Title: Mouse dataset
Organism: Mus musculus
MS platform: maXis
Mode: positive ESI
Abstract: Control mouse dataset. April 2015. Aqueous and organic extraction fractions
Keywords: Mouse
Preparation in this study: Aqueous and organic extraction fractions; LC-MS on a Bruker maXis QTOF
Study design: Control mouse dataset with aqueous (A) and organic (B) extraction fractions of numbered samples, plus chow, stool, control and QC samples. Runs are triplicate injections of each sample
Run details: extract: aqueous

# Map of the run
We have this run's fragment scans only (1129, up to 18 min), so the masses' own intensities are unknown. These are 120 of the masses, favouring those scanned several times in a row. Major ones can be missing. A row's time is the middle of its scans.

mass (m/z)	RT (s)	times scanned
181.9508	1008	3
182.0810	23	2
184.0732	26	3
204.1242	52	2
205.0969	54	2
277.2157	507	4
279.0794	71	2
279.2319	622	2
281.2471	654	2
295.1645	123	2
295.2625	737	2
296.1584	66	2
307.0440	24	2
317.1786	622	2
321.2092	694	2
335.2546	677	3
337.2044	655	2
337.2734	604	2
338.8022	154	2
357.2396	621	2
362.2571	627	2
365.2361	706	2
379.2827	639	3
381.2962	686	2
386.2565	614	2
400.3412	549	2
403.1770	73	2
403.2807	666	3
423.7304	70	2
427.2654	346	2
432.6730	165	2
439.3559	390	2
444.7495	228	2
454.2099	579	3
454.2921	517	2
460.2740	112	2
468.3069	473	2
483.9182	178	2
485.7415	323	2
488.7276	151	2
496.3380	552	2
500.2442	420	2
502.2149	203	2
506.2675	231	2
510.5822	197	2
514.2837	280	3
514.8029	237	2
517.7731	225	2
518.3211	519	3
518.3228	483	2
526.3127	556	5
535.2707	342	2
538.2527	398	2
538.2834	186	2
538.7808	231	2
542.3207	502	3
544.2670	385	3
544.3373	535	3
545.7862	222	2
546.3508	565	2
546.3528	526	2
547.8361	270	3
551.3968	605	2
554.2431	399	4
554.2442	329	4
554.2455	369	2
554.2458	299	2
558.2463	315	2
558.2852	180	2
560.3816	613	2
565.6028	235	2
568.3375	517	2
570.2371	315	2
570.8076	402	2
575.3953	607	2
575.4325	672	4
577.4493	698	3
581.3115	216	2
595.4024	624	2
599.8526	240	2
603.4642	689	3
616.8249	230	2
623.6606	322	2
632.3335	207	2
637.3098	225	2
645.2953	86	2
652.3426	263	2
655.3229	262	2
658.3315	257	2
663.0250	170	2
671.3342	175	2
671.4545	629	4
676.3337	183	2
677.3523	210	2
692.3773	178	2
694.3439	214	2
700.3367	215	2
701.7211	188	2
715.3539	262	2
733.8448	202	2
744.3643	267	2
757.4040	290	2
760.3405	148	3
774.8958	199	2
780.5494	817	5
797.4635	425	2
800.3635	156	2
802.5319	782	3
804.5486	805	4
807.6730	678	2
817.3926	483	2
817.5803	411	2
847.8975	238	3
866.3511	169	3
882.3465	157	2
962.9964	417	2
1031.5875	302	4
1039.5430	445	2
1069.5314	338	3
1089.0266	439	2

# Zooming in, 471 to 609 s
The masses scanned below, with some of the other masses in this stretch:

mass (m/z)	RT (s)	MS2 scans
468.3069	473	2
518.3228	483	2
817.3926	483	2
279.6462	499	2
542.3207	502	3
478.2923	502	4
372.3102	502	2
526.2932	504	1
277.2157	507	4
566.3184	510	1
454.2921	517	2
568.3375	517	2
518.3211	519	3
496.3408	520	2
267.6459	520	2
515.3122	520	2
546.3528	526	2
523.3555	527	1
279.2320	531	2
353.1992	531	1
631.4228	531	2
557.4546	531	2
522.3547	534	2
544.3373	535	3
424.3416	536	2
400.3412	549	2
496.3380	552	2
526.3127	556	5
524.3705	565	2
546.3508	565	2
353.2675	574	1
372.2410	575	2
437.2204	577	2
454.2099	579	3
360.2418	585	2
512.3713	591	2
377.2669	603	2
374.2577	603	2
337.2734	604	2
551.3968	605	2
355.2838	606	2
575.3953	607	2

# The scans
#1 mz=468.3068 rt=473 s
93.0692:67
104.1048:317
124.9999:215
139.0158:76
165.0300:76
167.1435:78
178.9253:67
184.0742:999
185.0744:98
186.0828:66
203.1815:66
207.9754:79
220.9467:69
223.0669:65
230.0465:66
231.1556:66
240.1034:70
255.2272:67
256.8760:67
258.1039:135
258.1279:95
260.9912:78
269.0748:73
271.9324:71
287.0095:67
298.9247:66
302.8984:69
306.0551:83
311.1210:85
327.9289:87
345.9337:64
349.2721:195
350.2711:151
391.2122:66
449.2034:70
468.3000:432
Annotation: Ion formula C22H47NO7P+; adduct and structure open. Likely class: Glycerophospholipids.
Annotated peaks:
- 350.2711: C21H36NO3+
- 167.1435: C11H19O+
- 165.0300: C5H10O4P+
- 139.0158: C3H8O4P+
- 124.9999: C2H6O4P+
- 93.0692: C7H9+

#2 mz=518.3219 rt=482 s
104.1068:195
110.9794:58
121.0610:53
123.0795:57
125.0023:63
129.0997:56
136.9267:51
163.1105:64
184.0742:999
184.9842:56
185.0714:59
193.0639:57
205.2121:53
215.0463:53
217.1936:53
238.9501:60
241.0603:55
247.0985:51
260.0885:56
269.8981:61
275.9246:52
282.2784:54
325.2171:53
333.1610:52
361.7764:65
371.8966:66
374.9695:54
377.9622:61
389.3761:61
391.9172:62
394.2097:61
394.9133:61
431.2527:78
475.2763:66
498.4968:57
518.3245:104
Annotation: Fragments are those of a lysophosphatidylcholine. Mass fits LPC 18:3, C26H48NO7P, as [M+H]+.
Annotated peaks:
- 518.3245: C26H49NO7P+ (precursor)
- 431.2527: C22H40O6P+ (loss of C4H9NO)
- 282.2784: C18H36NO+
- 260.0885: C7H19NO7P+
- 241.0603: C11H14O4P+
- 217.1936: C16H25+
- 215.0463: C9H12O4P+
- 193.0639: C14H9O+
- 184.9842: C3H6O7P+
- 163.1105: C11H15O+
- 123.0795: C8H11O+
- 104.1068: C5H14NO+

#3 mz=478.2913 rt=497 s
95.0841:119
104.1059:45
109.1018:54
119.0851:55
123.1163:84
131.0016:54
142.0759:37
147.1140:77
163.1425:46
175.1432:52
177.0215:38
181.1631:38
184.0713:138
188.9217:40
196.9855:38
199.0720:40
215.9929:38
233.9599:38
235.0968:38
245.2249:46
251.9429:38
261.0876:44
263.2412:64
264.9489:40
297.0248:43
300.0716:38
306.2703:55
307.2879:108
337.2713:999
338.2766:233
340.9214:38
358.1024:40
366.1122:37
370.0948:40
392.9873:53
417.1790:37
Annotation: Ion formula C23H45NO7P+; adduct and structure open.
Annotated peaks:
- 337.2713: C21H37O3+
- 261.0876: C11H18O5P+
- 245.2249: C18H29+
- 199.0720: C6H16O5P+
- 123.1163: C9H15+
- 119.0851: C9H11+
- 109.1018: C8H13+
- 104.1059: C5H14NO+

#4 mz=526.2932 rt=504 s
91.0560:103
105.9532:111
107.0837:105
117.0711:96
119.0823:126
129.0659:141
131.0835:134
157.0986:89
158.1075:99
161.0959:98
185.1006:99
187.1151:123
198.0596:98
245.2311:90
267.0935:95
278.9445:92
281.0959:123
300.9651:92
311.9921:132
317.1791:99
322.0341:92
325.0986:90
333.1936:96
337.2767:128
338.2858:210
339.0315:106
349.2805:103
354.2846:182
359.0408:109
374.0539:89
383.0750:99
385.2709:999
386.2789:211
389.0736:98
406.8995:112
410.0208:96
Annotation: LPE 22:6, C27H44NO7P, [M+H]+; lysophosphatidylethanolamine by its class-specific fragments.
Annotated peaks:
- 386.2789: C21H41NO3P+
- 338.2858: C24H36N+
- 337.2767: C24H35N+•
- 281.0959: C21H13O+
- 161.0959: C11H13O+

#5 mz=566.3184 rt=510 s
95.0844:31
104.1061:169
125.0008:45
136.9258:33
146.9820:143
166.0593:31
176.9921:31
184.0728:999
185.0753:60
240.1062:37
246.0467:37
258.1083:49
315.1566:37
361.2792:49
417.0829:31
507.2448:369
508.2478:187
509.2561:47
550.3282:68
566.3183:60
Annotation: Ion formula C28H50NNaO7P+; adduct and structure open.
Annotated peaks:
- 566.3183: C28H50NNaO7P+ (precursor)
- 507.2448: C25H41NaO7P+ (loss of C3H9N)
- 146.9820: C2H5NaO4P+
- 104.1061: C5H14NO+

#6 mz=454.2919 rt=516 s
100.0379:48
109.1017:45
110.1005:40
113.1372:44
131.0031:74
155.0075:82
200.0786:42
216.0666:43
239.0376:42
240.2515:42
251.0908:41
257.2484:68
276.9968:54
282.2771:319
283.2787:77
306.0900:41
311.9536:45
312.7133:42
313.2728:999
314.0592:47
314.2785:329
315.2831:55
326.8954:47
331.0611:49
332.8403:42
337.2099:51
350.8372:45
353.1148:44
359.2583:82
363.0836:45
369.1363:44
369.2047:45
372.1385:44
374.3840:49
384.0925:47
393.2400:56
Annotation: lysophosphatidylethanolamine; LPE 16:0; C21H44NO7P; [M+H]+.
Annotated peaks:
- 393.2400: C19H38O6P+ (loss of C2H7NO)
- 369.2047: C16H34O7P+ (loss of C5H11N)
- 313.2728: C19H37O3+
- 282.2771: C18H36NO+
- 257.2484: C16H33O2+
- 109.1017: C8H13+
- 100.0379: C4H6NO2+

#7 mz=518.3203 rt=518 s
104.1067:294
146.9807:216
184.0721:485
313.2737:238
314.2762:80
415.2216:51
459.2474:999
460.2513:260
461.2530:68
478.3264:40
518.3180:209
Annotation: Ion formula C24H50NNaO7P+; adduct and structure open.
Annotated peaks:
- 518.3180: C24H50NNaO7P+ (precursor)
- 459.2474: C21H41NaO7P+ (loss of C3H9N)
- 415.2216: C19H37NaO6P+
- 313.2737: C19H37O3+
- 146.9807: C2H5NaO4P+
- 104.1067: C5H14NO+

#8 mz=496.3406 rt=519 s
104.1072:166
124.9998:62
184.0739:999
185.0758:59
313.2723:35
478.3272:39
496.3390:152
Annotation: lysophosphatidylcholine; LPC 16:0; C24H50NO7P; [M+H]+.
Annotated peaks:
- 496.3390: C24H51NO7P+ (precursor)
- 184.0739: C5H15NO4P+
- 124.9998: C2H6O4P+
- 104.1072: C5H14NO+

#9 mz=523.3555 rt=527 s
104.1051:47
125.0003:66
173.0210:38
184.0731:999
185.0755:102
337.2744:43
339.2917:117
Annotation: Ion formula probably C26H53NO7P+. What was isolated is the M+1 isotope of that ion.

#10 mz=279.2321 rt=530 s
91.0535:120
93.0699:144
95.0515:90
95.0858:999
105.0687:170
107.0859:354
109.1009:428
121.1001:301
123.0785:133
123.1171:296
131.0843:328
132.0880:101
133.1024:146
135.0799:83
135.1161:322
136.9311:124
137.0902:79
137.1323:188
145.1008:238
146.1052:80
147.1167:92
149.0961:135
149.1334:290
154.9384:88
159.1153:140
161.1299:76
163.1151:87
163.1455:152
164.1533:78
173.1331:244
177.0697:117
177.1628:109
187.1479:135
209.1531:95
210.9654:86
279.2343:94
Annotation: Tentatively the lipid FA 18:3 (C18H30O2, [M+H]+).
Annotated peaks:
- 279.2343: C18H31O2+ (precursor)
- 209.1531: C13H21O2+ (loss of C5H10)
- 177.1628: C13H21+
- 149.1334: C11H17+
- 149.0961: C10H13O+
- 147.1167: C11H15+
- 145.1008: C11H13+
- 137.1323: C10H17+
- 135.1161: C10H15+
- 135.0799: C9H11O+
- 131.0843: C10H11+
- 123.1171: C9H15+
- 121.1001: C9H13+
- 109.1009: C8H13+
- 107.0859: C8H11+
- 105.0687: C8H9+
- 95.0858: C7H11+
- 93.0699: C7H9+
- 91.0535: C7H7+

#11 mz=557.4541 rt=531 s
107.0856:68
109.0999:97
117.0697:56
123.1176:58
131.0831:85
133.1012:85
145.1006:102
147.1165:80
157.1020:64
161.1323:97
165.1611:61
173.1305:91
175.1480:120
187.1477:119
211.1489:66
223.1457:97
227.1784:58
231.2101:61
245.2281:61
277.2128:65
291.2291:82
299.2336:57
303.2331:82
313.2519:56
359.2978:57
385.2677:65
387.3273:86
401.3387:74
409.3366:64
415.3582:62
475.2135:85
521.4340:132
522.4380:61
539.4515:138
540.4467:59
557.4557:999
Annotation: Comes out with scan 10, and together they fit one molecule, C18H30O2, as [M+H]+ there and [2M+H]+ here. So this ion is probably C36H61O4+.
Annotated peaks:
- 557.4557: C36H61O4+ (precursor)
- 521.4340: C36H57O2+ (loss of 2 H2O)
- 415.3582: C28H47O2+
- 401.3387: C27H45O2+
- 387.3273: C26H43O2+
- 313.2519: C22H33O+
- 303.2331: C20H31O2+
- 231.2101: C17H27+
- 227.1784: C17H23+
- 211.1489: C16H19+
- 187.1477: C14H19+
- 175.1480: C13H19+
- 161.1323: C12H17+
- 157.1020: C12H13+
- 147.1165: C11H15+
- 145.1006: C11H13+
- 133.1012: C10H13+
- 123.1176: C9H15+
- 117.0697: C9H9+
- 109.0999: C8H13+
- 107.0856: C8H11+

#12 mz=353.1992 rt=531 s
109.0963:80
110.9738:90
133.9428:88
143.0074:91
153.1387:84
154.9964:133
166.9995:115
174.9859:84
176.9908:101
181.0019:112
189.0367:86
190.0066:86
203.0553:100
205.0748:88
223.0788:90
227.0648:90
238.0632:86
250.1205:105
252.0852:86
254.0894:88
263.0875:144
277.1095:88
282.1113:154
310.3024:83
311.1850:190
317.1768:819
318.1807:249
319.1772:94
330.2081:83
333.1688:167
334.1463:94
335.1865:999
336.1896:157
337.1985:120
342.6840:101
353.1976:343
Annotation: Neutral losses: 2 H2O to 317.1768. Low-mass fragments fit 153.1387 C9H17N2+.

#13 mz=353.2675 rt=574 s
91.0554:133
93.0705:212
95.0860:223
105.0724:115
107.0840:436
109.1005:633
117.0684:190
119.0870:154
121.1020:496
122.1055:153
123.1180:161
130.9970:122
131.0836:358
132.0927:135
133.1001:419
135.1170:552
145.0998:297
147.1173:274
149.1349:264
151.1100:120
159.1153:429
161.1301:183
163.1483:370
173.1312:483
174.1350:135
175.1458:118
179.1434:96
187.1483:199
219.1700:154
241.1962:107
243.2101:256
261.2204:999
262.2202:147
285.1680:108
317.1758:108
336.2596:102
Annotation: Likely formula C21H36O4 ([M+H]+, ion C21H37O4+).
Annotated peaks:
- 261.2204: C18H29O+ (loss of C3H8O3)
- 243.2101: C18H27+
- 241.1962: C18H25+
- 187.1483: C14H19+
- 179.1434: C12H19O+
- 173.1312: C13H17+
- 163.1483: C12H19+
- 147.1173: C11H15+
- 145.0998: C11H13+
- 135.1170: C10H15+
- 133.1001: C10H13+
- 132.0927: C10H12+•
- 121.1020: C9H13+
- 109.1005: C8H13+
- 95.0860: C7H11+
- 93.0705: C7H9+

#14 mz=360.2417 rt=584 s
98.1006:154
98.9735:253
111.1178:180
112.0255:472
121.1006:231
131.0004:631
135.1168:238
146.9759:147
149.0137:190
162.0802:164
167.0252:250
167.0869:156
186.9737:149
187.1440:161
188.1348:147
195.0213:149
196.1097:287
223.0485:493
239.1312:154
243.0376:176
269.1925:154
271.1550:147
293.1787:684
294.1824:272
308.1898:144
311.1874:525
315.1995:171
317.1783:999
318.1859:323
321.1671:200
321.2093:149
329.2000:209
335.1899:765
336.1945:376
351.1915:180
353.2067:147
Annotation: Neutral losses: CH5N to 329.2000. Low-mass fragments fit 135.1168 C10H15+, 121.1006 C9H13+, 111.1178 C8H15+.

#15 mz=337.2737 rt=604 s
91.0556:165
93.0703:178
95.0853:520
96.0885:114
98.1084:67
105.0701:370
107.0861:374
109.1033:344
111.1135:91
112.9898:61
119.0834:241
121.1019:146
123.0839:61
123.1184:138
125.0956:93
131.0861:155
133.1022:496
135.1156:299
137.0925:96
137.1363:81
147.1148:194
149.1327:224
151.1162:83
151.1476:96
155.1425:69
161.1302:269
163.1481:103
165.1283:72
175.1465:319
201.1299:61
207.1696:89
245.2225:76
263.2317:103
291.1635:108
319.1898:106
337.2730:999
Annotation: Tentatively the lipid MG 18:2 (C21H38O4, [M+H-H2O]+).
Annotated peaks:
- 337.2730: C21H37O3+ (precursor)
- 175.1465: C13H19+
- 165.1283: C11H17O+
- 163.1481: C12H19+
- 155.1425: C10H19O+
- 151.1476: C11H19+
- 149.1327: C11H17+
- 135.1156: C10H15+
- 133.1022: C10H13+
- 131.0861: C10H11+
- 125.0956: C8H13O+
- 121.1019: C9H13+
- 107.0861: C8H11+
- 105.0701: C8H9+
- 95.0853: C7H11+
- 93.0703: C7H9+

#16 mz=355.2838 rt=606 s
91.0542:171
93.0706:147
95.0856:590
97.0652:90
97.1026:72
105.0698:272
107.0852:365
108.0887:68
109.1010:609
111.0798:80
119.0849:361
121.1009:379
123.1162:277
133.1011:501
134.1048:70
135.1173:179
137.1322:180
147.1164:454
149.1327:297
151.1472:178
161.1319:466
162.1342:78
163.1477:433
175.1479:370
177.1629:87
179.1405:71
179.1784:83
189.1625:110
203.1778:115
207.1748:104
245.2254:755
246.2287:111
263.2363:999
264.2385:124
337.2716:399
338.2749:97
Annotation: Comes out with scan 15, and together they fit one molecule, C21H38O4, as [M+H-H2O]+ there and [M+H]+ here. The ion is then C21H39O4+.
Annotated peaks:
- 337.2716: C21H37O3+ (loss of H2O)
- 263.2363: C18H31O+ (loss of C3H8O3)
- 245.2254: C18H29+
- 207.1748: C14H23O+
- 189.1625: C14H21+
- 179.1784: C13H23+
- 177.1629: C13H21+
- 175.1479: C13H19+
- 163.1477: C12H19+
- 161.1319: C12H17+
- 151.1472: C11H19+
- 149.1327: C11H17+
- 147.1164: C11H15+
- 137.1322: C10H17+
- 135.1173: C10H15+
- 133.1011: C10H13+
- 123.1162: C9H15+
- 121.1009: C9H13+
- 119.0849: C9H11+
- 111.0798: C7H11O+
- 109.1010: C8H13+
- 107.0852: C8H11+
- 105.0698: C8H9+
- 97.0652: C6H9O+
- 95.0856: C7H11+
- 93.0706: C7H9+
- 91.0542: C7H7+

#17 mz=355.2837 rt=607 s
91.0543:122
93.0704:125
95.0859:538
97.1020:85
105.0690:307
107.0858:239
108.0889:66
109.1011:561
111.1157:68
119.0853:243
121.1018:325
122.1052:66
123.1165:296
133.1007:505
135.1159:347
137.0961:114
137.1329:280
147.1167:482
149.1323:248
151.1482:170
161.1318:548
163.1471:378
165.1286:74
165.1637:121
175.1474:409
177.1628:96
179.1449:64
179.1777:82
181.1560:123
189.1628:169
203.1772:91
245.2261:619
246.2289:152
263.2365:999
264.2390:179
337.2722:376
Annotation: Appears at about the same time as scan 15, and the two masses fit one molecule, C21H38O4, as [M+H-H2O]+ there and [M+H]+ here. The ion is then C21H39O4+.
Annotated peaks:
- 337.2722: C21H37O3+ (loss of H2O)
- 263.2365: C18H31O+ (loss of C3H8O3)
- 245.2261: C18H29+
- 189.1628: C14H21+
- 177.1628: C13H21+
- 175.1474: C13H19+
- 165.1637: C12H21+
- 163.1471: C12H19+
- 161.1318: C12H17+
- 151.1482: C11H19+
- 149.1323: C11H17+
- 147.1167: C11H15+
- 137.1329: C10H17+
- 137.0961: C9H13O+
- 135.1159: C10H15+
- 133.1007: C10H13+
- 123.1165: C9H15+
- 121.1018: C9H13+
- 119.0853: C9H11+
- 111.1157: C8H15+
- 109.1011: C8H13+
- 107.0858: C8H11+
- 105.0690: C8H9+
- 97.1020: C7H13+
- 95.0859: C7H11+
- 93.0704: C7H9+
- 91.0543: C7H7+

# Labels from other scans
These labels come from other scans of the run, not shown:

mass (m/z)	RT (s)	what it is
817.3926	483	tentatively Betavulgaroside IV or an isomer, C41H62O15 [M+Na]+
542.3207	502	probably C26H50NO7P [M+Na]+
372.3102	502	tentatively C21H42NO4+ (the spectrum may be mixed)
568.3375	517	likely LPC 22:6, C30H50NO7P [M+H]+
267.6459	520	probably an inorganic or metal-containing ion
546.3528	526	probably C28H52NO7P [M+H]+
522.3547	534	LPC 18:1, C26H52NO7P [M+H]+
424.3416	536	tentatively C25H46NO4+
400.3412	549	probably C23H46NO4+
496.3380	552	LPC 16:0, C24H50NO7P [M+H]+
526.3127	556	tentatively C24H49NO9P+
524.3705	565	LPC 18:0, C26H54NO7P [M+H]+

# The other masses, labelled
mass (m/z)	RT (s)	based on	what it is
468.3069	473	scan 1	C22H47NO7P+
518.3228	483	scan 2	LPC 18:3, C26H48NO7P [M+H]+
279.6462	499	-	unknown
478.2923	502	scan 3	C23H45NO7P+
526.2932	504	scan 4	LPE 22:6, C27H44NO7P [M+H]+
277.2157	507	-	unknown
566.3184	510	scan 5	C28H50NNaO7P+
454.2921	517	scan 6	LPE 16:0, C21H44NO7P [M+H]+
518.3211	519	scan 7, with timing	probably [M+Na]+ of the molecule that gives 496.3408 (LPC 16:0)
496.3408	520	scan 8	LPC 16:0, C24H50NO7P [M+H]+
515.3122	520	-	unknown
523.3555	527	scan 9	perhaps an isotope peak of C26H53NO7P+
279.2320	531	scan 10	tentatively FA 18:3, C18H30O2 [M+H]+
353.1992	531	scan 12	unknown
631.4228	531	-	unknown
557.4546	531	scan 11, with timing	probably [2M+H]+ of the molecule that gives 279.2320 (tentatively FA 18:3)
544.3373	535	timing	probably [M+Na]+ of the molecule that gives 522.3547 (LPC 18:1)
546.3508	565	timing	probably [M+Na]+ of the molecule that gives 524.3705 (LPC 18:0)
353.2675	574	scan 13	probably C21H36O4 [M+H]+
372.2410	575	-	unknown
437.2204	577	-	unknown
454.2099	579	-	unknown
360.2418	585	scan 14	unknown
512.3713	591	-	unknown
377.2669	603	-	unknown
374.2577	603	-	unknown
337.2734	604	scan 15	tentatively MG 18:2, C21H38O4 [M+H-H2O]+
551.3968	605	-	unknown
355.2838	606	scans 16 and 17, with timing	probably [M+H]+ of the molecule that gives 337.2734 (tentatively MG 18:2)
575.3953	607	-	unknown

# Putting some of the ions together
- At 520 s, 2 masses probably come from one molecule, LPC 16:0 (C24H50NO7P): 496.3408 [M+H]+ and 518.3211 [M+Na]+.
- At 531 s, 2 masses probably come from one molecule, tentatively FA 18:3 (C18H30O2): 279.2320 [M+H]+ and 557.4546 [2M+H]+.
- At 534 s, 2 masses probably come from one molecule, LPC 18:1 (C26H52NO7P): 522.3547 [M+H]+ and 544.3373 [M+Na]+.
- At 565 s, 2 masses probably come from one molecule, LPC 18:0 (C26H54NO7P): 524.3705 [M+H]+ and 546.3508 [M+Na]+.
- At 604 s, 2 masses probably come from one molecule, tentatively MG 18:2 (C21H38O4): 337.2734 [M+H-H2O]+ and 355.2838 [M+H]+.